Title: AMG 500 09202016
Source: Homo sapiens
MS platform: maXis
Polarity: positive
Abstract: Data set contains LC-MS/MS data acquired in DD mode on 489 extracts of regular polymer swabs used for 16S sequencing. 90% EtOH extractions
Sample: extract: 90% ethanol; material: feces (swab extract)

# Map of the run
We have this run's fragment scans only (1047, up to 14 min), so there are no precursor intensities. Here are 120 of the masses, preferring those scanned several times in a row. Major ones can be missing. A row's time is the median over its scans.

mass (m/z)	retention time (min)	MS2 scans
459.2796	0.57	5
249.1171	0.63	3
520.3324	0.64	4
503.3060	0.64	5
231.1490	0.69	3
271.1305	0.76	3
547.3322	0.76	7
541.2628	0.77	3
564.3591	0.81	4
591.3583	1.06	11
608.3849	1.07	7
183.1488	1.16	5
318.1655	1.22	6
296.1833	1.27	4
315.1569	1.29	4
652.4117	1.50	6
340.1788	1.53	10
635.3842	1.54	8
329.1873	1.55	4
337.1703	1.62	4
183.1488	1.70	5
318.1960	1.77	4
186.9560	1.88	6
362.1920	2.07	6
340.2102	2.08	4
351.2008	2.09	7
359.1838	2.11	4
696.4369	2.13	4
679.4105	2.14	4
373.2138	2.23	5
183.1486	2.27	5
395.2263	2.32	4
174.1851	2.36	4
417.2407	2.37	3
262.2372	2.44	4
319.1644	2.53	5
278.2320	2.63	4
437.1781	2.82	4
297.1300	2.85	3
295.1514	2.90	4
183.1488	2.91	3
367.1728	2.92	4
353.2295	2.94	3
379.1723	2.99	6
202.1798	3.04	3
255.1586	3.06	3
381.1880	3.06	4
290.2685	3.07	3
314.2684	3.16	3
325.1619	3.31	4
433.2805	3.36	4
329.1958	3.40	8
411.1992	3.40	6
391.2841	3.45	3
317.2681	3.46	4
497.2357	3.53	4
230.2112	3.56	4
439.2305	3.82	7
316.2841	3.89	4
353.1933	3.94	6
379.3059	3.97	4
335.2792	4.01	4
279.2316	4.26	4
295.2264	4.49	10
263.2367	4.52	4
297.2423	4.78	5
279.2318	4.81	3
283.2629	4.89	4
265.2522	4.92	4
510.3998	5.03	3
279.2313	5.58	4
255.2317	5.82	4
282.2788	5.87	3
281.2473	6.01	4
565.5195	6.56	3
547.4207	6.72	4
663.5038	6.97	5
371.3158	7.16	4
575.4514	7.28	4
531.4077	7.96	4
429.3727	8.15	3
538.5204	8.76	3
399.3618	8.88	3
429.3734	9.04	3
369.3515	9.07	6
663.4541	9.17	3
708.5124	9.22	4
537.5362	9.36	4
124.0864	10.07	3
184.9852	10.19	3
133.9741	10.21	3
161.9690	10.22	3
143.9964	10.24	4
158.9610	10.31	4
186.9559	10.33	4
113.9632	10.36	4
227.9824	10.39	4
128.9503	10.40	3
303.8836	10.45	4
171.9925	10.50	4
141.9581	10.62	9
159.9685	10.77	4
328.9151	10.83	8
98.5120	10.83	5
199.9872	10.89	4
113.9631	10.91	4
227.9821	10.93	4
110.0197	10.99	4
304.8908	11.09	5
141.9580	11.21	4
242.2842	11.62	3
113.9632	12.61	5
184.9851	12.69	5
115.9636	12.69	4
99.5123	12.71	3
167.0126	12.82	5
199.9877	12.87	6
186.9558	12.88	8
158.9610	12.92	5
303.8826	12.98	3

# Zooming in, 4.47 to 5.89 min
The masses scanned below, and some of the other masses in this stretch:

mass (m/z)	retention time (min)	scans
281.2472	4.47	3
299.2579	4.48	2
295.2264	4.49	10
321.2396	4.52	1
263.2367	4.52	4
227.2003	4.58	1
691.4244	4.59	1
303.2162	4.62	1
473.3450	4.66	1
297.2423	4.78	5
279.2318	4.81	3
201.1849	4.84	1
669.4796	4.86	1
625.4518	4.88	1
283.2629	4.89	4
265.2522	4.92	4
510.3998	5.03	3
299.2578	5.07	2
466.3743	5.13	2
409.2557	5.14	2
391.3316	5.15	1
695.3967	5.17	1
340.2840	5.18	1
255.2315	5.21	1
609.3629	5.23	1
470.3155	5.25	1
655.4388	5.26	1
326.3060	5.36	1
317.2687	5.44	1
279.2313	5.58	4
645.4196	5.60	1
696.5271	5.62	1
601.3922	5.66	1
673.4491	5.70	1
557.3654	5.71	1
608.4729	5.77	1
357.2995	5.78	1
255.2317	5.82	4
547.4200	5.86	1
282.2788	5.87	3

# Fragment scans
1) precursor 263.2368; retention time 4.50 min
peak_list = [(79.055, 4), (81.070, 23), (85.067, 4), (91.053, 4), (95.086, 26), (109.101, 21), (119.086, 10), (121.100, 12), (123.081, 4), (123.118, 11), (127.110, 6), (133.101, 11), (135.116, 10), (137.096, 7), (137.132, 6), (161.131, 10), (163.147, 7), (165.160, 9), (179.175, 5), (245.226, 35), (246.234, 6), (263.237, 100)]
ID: The ion is C18H31O+. (p = 1.00). Class: Fatty Acyls.
Annotated peaks: m/z 263.237 precursor; m/z 246.234 C18H30+•; m/z 245.226 C18H29+ loss of H2O; m/z 163.147 C12H19+; m/z 161.131 C12H17+; m/z 137.132 C10H17+; m/z 137.096 C9H13O+; m/z 135.116 C10H15+; m/z 133.101 C10H13+; m/z 119.086 C9H11+; m/z 109.101 C8H13+; m/z 95.086 C7H11+; m/z 81.070 C6H9+; m/z 79.055 C6H7+

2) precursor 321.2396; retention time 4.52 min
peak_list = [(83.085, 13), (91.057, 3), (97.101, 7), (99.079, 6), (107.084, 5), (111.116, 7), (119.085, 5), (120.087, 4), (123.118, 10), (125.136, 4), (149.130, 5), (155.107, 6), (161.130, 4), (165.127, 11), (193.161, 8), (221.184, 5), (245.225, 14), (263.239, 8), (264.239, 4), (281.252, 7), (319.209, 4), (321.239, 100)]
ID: Best ion formula, uncertain: C18H34NaO3+.

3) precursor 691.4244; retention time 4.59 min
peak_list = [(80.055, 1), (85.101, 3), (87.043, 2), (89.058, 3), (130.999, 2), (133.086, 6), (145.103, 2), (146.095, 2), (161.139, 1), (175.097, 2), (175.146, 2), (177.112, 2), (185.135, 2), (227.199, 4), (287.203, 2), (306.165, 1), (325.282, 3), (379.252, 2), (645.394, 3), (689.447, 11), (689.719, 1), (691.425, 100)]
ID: Small ions: 161.139 C6H17N4O+, 133.086 C6H13O3+, 85.101 C6H13+. No confident formula. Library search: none.

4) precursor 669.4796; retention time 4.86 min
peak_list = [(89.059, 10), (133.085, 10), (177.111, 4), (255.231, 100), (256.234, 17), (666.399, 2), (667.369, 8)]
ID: Small ions: 133.085 C6H13O3+, 89.059 C4H9O2+. Tentative formulas, best first: C33H70N2O9P+, score 0.18. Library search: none.

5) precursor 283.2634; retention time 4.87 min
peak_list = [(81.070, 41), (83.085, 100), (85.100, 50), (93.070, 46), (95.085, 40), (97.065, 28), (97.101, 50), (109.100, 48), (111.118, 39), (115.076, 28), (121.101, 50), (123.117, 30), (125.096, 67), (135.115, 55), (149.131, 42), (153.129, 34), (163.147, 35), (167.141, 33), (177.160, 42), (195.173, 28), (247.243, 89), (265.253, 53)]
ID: The ion is C18H35O2+. Possibly formed in the source. (p = 1.00).
Annotated peaks: m/z 195.173 C13H23O+ loss of C5H12O; m/z 149.131 C11H17+; m/z 125.096 C8H13O+; m/z 121.101 C9H13+; m/z 115.076 C6H11O2+; m/z 109.100 C8H13+; m/z 97.101 C7H13+; m/z 97.065 C6H9O+; m/z 95.085 C7H11+; m/z 93.070 C7H9+; m/z 85.100 C6H13+; m/z 83.085 C6H11+; m/z 81.070 C6H9+

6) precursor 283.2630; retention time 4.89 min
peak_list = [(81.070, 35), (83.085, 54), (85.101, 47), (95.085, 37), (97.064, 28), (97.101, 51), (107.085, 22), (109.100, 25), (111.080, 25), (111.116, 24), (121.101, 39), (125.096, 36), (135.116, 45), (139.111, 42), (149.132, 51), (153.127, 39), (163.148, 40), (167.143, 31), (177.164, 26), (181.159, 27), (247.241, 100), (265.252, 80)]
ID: The ion is C18H35O2+. Possibly formed in the source. (p = 1.00).
Annotated peaks: m/z 265.252 C18H33O+ loss of H2O; m/z 247.241 C18H31+ loss of 2 H2O; m/z 181.159 C12H21O+; m/z 167.143 C11H19O+; m/z 153.127 C10H17O+; m/z 149.132 C11H17+; m/z 139.111 C9H15O+; m/z 135.116 C10H15+; m/z 125.096 C8H13O+; m/z 121.101 C9H13+; m/z 111.116 C8H15+; m/z 111.080 C7H11O+; m/z 109.100 C8H13+; m/z 107.085 C8H11+; m/z 97.101 C7H13+; m/z 97.064 C6H9O+; m/z 95.085 C7H11+; m/z 85.101 C6H13+; m/z 83.085 C6H11+; m/z 81.070 C6H9+

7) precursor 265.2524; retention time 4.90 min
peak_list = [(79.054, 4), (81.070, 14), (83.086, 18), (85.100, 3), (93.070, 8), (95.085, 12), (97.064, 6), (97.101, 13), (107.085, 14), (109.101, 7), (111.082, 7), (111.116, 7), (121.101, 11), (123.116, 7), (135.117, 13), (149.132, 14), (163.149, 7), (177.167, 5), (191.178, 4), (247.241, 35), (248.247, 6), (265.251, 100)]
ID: The ion is C18H33O+. (p = 1.00).
Annotated peaks: m/z 265.251 precursor; m/z 247.241 C18H31+ loss of H2O; m/z 191.178 C14H23+ loss of C4H10O; m/z 149.132 C11H17+; m/z 123.116 C9H15+; m/z 121.101 C9H13+; m/z 111.116 C8H15+; m/z 109.101 C8H13+; m/z 107.085 C8H11+; m/z 97.101 C7H13+; m/z 97.064 C6H9O+; m/z 95.085 C7H11+; m/z 93.070 C7H9+; m/z 83.086 C6H11+; m/z 81.070 C6H9+; m/z 79.054 C6H7+

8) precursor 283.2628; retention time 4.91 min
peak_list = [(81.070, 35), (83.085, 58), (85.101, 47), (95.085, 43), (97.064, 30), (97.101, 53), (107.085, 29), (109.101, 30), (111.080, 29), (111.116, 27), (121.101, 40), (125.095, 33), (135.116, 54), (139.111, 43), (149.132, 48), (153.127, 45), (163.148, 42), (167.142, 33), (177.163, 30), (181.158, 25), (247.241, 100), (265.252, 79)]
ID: The ion is C18H35O2+. Possibly formed in the source. (p = 1.00).
Annotated peaks: m/z 265.252 C18H33O+ loss of H2O; m/z 247.241 C18H31+ loss of 2 H2O; m/z 181.158 C12H21O+; m/z 167.142 C11H19O+; m/z 153.127 C10H17O+; m/z 149.132 C11H17+; m/z 139.111 C9H15O+; m/z 135.116 C10H15+; m/z 125.095 C8H13O+; m/z 121.101 C9H13+; m/z 111.116 C8H15+; m/z 111.080 C7H11O+; m/z 109.101 C8H13+; m/z 107.085 C8H11+; m/z 97.101 C7H13+; m/z 97.064 C6H9O+; m/z 95.085 C7H11+; m/z 85.101 C6H13+; m/z 83.085 C6H11+; m/z 81.070 C6H9+

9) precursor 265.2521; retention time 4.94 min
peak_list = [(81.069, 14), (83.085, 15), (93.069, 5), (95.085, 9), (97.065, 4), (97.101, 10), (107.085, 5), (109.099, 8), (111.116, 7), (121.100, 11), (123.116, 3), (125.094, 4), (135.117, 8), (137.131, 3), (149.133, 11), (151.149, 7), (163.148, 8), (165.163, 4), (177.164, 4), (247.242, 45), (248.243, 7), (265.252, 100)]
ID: The ion is C18H33O+. (p = 1.00). Class: Fatty Acyls.
Annotated peaks: m/z 265.252 precursor; m/z 247.242 C18H31+ loss of H2O; m/z 165.163 C12H21+; m/z 163.148 C12H19+; m/z 149.133 C11H17+; m/z 137.131 C10H17+; m/z 135.117 C10H15+; m/z 123.116 C9H15+; m/z 121.100 C9H13+; m/z 111.116 C8H15+; m/z 107.085 C8H11+; m/z 97.101 C7H13+; m/z 97.065 C6H9O+; m/z 95.085 C7H11+; m/z 93.069 C7H9+; m/z 83.085 C6H11+; m/z 81.069 C6H9+

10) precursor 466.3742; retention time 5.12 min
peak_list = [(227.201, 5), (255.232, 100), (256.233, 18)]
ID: The ion is C24H52NO7+.

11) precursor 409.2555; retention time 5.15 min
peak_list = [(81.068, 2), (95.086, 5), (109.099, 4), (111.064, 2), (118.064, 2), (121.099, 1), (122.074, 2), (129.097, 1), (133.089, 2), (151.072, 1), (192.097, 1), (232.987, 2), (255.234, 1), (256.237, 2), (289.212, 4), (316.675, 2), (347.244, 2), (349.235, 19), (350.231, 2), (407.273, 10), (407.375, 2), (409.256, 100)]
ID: Likely formula C21H38O6 ([M+Na]+, ion C21H38NaO6+). (p = 0.79).
Annotated peaks: m/z 409.256 precursor; m/z 289.212 C17H30NaO2+; m/z 151.072 C7H12NaO2+; m/z 95.086 C7H11+

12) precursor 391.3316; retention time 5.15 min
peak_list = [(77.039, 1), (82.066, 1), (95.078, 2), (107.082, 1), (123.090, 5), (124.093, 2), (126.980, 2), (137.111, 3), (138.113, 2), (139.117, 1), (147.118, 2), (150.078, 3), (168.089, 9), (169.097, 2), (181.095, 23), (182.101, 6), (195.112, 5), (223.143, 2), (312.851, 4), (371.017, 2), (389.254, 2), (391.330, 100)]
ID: Small ions: 169.097 C8H13N2O2+, 107.082 C3H11N2O2+. No confident formula. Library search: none.

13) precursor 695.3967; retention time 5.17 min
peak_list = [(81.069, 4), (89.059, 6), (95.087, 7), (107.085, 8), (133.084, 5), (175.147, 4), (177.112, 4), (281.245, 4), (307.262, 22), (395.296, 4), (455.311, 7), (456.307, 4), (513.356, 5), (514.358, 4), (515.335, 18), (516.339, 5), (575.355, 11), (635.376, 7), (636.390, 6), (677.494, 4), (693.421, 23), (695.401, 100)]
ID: Small ions: 107.085 C8H11+, 81.069 C6H9+. No confident formula. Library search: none.

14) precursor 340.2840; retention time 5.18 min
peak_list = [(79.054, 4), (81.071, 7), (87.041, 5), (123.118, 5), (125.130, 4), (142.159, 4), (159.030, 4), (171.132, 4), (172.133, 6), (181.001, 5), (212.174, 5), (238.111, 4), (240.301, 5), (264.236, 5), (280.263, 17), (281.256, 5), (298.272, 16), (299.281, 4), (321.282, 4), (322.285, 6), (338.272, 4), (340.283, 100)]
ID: The ion is C20H38NO3+.

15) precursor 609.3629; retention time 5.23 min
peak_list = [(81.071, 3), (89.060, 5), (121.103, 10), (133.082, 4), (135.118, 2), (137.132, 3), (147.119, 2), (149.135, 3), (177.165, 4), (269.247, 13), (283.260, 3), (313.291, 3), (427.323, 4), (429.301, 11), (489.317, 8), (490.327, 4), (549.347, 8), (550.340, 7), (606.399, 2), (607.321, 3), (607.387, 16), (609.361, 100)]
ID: Best ion formula, uncertain: C33H53O10+.

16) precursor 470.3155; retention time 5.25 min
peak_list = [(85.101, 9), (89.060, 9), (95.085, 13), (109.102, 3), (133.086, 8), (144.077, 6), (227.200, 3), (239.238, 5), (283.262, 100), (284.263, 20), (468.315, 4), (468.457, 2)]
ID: Small ions: 95.085 C7H11+, 85.101 C6H13+. Tentative formulas, best first: C22H50NO5P2+, score 0.19. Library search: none.

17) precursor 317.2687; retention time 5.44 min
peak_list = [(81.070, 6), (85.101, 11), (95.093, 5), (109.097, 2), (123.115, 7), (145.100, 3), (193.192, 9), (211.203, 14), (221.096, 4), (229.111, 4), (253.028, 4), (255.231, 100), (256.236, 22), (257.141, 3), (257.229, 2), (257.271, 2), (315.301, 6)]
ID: [M+H]+ of C18H36O4; a weak lead is 2-(2-hydroxyethoxy)ethyl tetradecanoate, CCCCCCCCCCCCCC(=O)OCCOCCO or something close to it. This scan alone may not settle the call. (p = 0.64).
Annotated peaks: m/z 255.231 C16H31O2+ loss of C2H6O2; m/z 85.101 C6H13+; m/z 81.070 C6H9+

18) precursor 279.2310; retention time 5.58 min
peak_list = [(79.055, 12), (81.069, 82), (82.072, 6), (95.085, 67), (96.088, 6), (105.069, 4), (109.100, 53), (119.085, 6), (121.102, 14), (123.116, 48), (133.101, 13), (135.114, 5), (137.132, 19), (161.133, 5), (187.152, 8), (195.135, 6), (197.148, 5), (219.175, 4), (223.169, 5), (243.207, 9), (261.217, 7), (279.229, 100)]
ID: Likely the lipid FA 18:3 (C18H30O2, [M+H]+). (p = 0.81).
Annotated peaks: m/z 279.229 precursor; m/z 223.169 C14H23O2+ loss of C4H8; m/z 161.133 C12H17+; m/z 137.132 C10H17+; m/z 133.101 C10H13+; m/z 123.116 C9H15+; m/z 119.085 C9H11+; m/z 105.069 C8H9+; m/z 95.085 C7H11+; m/z 81.069 C6H9+; m/z 79.055 C6H7+

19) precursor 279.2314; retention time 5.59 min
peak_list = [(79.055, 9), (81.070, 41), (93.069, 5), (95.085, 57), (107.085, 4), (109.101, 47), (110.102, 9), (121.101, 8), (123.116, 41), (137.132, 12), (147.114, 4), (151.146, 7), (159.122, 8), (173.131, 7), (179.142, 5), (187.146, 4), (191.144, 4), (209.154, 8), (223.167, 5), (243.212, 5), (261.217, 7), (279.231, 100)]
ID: The ion is C18H31O2+. (p = 1.00).
Annotated peaks: m/z 279.231 precursor; m/z 209.154 C13H21O2+ loss of C5H10; m/z 179.142 C12H19O+; m/z 137.132 C10H17+; m/z 123.116 C9H15+; m/z 121.101 C9H13+; m/z 109.101 C8H13+; m/z 107.085 C8H11+; m/z 95.085 C7H11+; m/z 93.069 C7H9+; m/z 81.070 C6H9+; m/z 79.055 C6H7+

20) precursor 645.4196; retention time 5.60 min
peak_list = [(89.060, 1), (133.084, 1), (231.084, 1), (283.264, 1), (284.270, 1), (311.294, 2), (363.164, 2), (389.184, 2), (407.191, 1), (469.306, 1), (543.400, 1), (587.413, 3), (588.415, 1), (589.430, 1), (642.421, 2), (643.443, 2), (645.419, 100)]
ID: Likely CCCCCCCCCCCCCCCC(=O)OCCOCCOCCOCCOCCOCCOCCOCC(=O)O or a close isomer (C32H62O11, [M+Na]+).

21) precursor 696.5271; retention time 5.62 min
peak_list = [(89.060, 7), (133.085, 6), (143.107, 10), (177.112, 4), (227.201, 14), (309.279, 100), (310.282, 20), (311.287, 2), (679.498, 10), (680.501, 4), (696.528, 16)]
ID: The ion is C36H74NO11+. This scan alone may not settle the call.

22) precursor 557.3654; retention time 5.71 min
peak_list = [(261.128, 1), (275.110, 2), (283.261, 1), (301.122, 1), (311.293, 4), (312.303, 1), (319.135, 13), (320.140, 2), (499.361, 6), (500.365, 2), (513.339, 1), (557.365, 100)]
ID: Likely CCCCCCCCCCCCCCCC(=O)OCCOCCOCCOCCOCCOCC(=O)O or a close isomer (C28H54O9, [M+Na]+). (p = 0.74).
Annotated peaks: m/z 557.365 precursor; m/z 499.361 C28H51O7+; m/z 319.135 C12H24NaO8+; m/z 311.293 C20H39O2+

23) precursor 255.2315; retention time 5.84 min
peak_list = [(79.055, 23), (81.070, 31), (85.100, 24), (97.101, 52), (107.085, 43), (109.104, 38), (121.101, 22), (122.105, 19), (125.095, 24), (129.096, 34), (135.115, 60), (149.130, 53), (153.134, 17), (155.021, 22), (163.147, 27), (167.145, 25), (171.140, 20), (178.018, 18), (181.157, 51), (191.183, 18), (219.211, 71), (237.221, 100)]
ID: The ion is C16H31O2+.

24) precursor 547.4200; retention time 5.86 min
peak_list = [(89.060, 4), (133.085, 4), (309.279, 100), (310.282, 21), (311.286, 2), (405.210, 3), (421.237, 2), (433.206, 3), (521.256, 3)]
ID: The ion is C30H59O8+.

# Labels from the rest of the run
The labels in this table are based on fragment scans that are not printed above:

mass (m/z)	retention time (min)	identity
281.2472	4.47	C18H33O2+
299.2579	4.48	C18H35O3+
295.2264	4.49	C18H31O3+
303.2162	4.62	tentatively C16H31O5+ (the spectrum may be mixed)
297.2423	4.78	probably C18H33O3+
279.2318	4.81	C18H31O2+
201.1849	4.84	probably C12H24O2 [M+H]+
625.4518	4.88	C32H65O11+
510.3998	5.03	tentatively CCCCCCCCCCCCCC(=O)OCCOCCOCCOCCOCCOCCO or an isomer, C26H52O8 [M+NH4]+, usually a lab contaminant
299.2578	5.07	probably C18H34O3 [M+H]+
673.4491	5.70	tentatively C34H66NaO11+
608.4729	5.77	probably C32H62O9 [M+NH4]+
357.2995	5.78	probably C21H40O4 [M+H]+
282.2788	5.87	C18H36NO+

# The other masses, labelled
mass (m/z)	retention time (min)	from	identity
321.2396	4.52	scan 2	tentatively C18H34NaO3+
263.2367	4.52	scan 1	C18H31O+
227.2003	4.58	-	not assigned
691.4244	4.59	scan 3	not assigned
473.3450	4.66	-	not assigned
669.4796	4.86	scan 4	not assigned
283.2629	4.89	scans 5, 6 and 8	C18H35O2+
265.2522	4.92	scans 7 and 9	C18H33O+
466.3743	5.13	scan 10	probably C24H52NO7+
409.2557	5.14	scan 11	probably C21H38O6 [M+Na]+
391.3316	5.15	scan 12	not assigned
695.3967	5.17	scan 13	not assigned
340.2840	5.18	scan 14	probably C20H38NO3+
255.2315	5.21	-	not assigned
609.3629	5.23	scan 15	tentatively C33H53O10+
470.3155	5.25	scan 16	not assigned
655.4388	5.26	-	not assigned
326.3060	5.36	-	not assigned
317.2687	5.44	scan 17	tentatively 2-(2-hydroxyethoxy)ethyl tetradecanoate or an isomer, C18H36O4 [M+H]+, usually a lab contaminant
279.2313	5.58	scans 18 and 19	likely FA 18:3, C18H30O2 [M+H]+
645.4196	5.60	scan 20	likely CCCCCCCCCCCCCCCC(=O)OCCOCCOCCOCCOCCOCCOCCOCC(=O)O or an isomer, C32H62O11 [M+Na]+, usually a lab contaminant
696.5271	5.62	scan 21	probably C36H74NO11+
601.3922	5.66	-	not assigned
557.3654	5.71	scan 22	likely CCCCCCCCCCCCCCCC(=O)OCCOCCOCCOCCOCCOCC(=O)O or an isomer, C28H54O9 [M+Na]+, usually a lab contaminant
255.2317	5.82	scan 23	probably C16H31O2+
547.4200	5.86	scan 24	probably C30H59O8+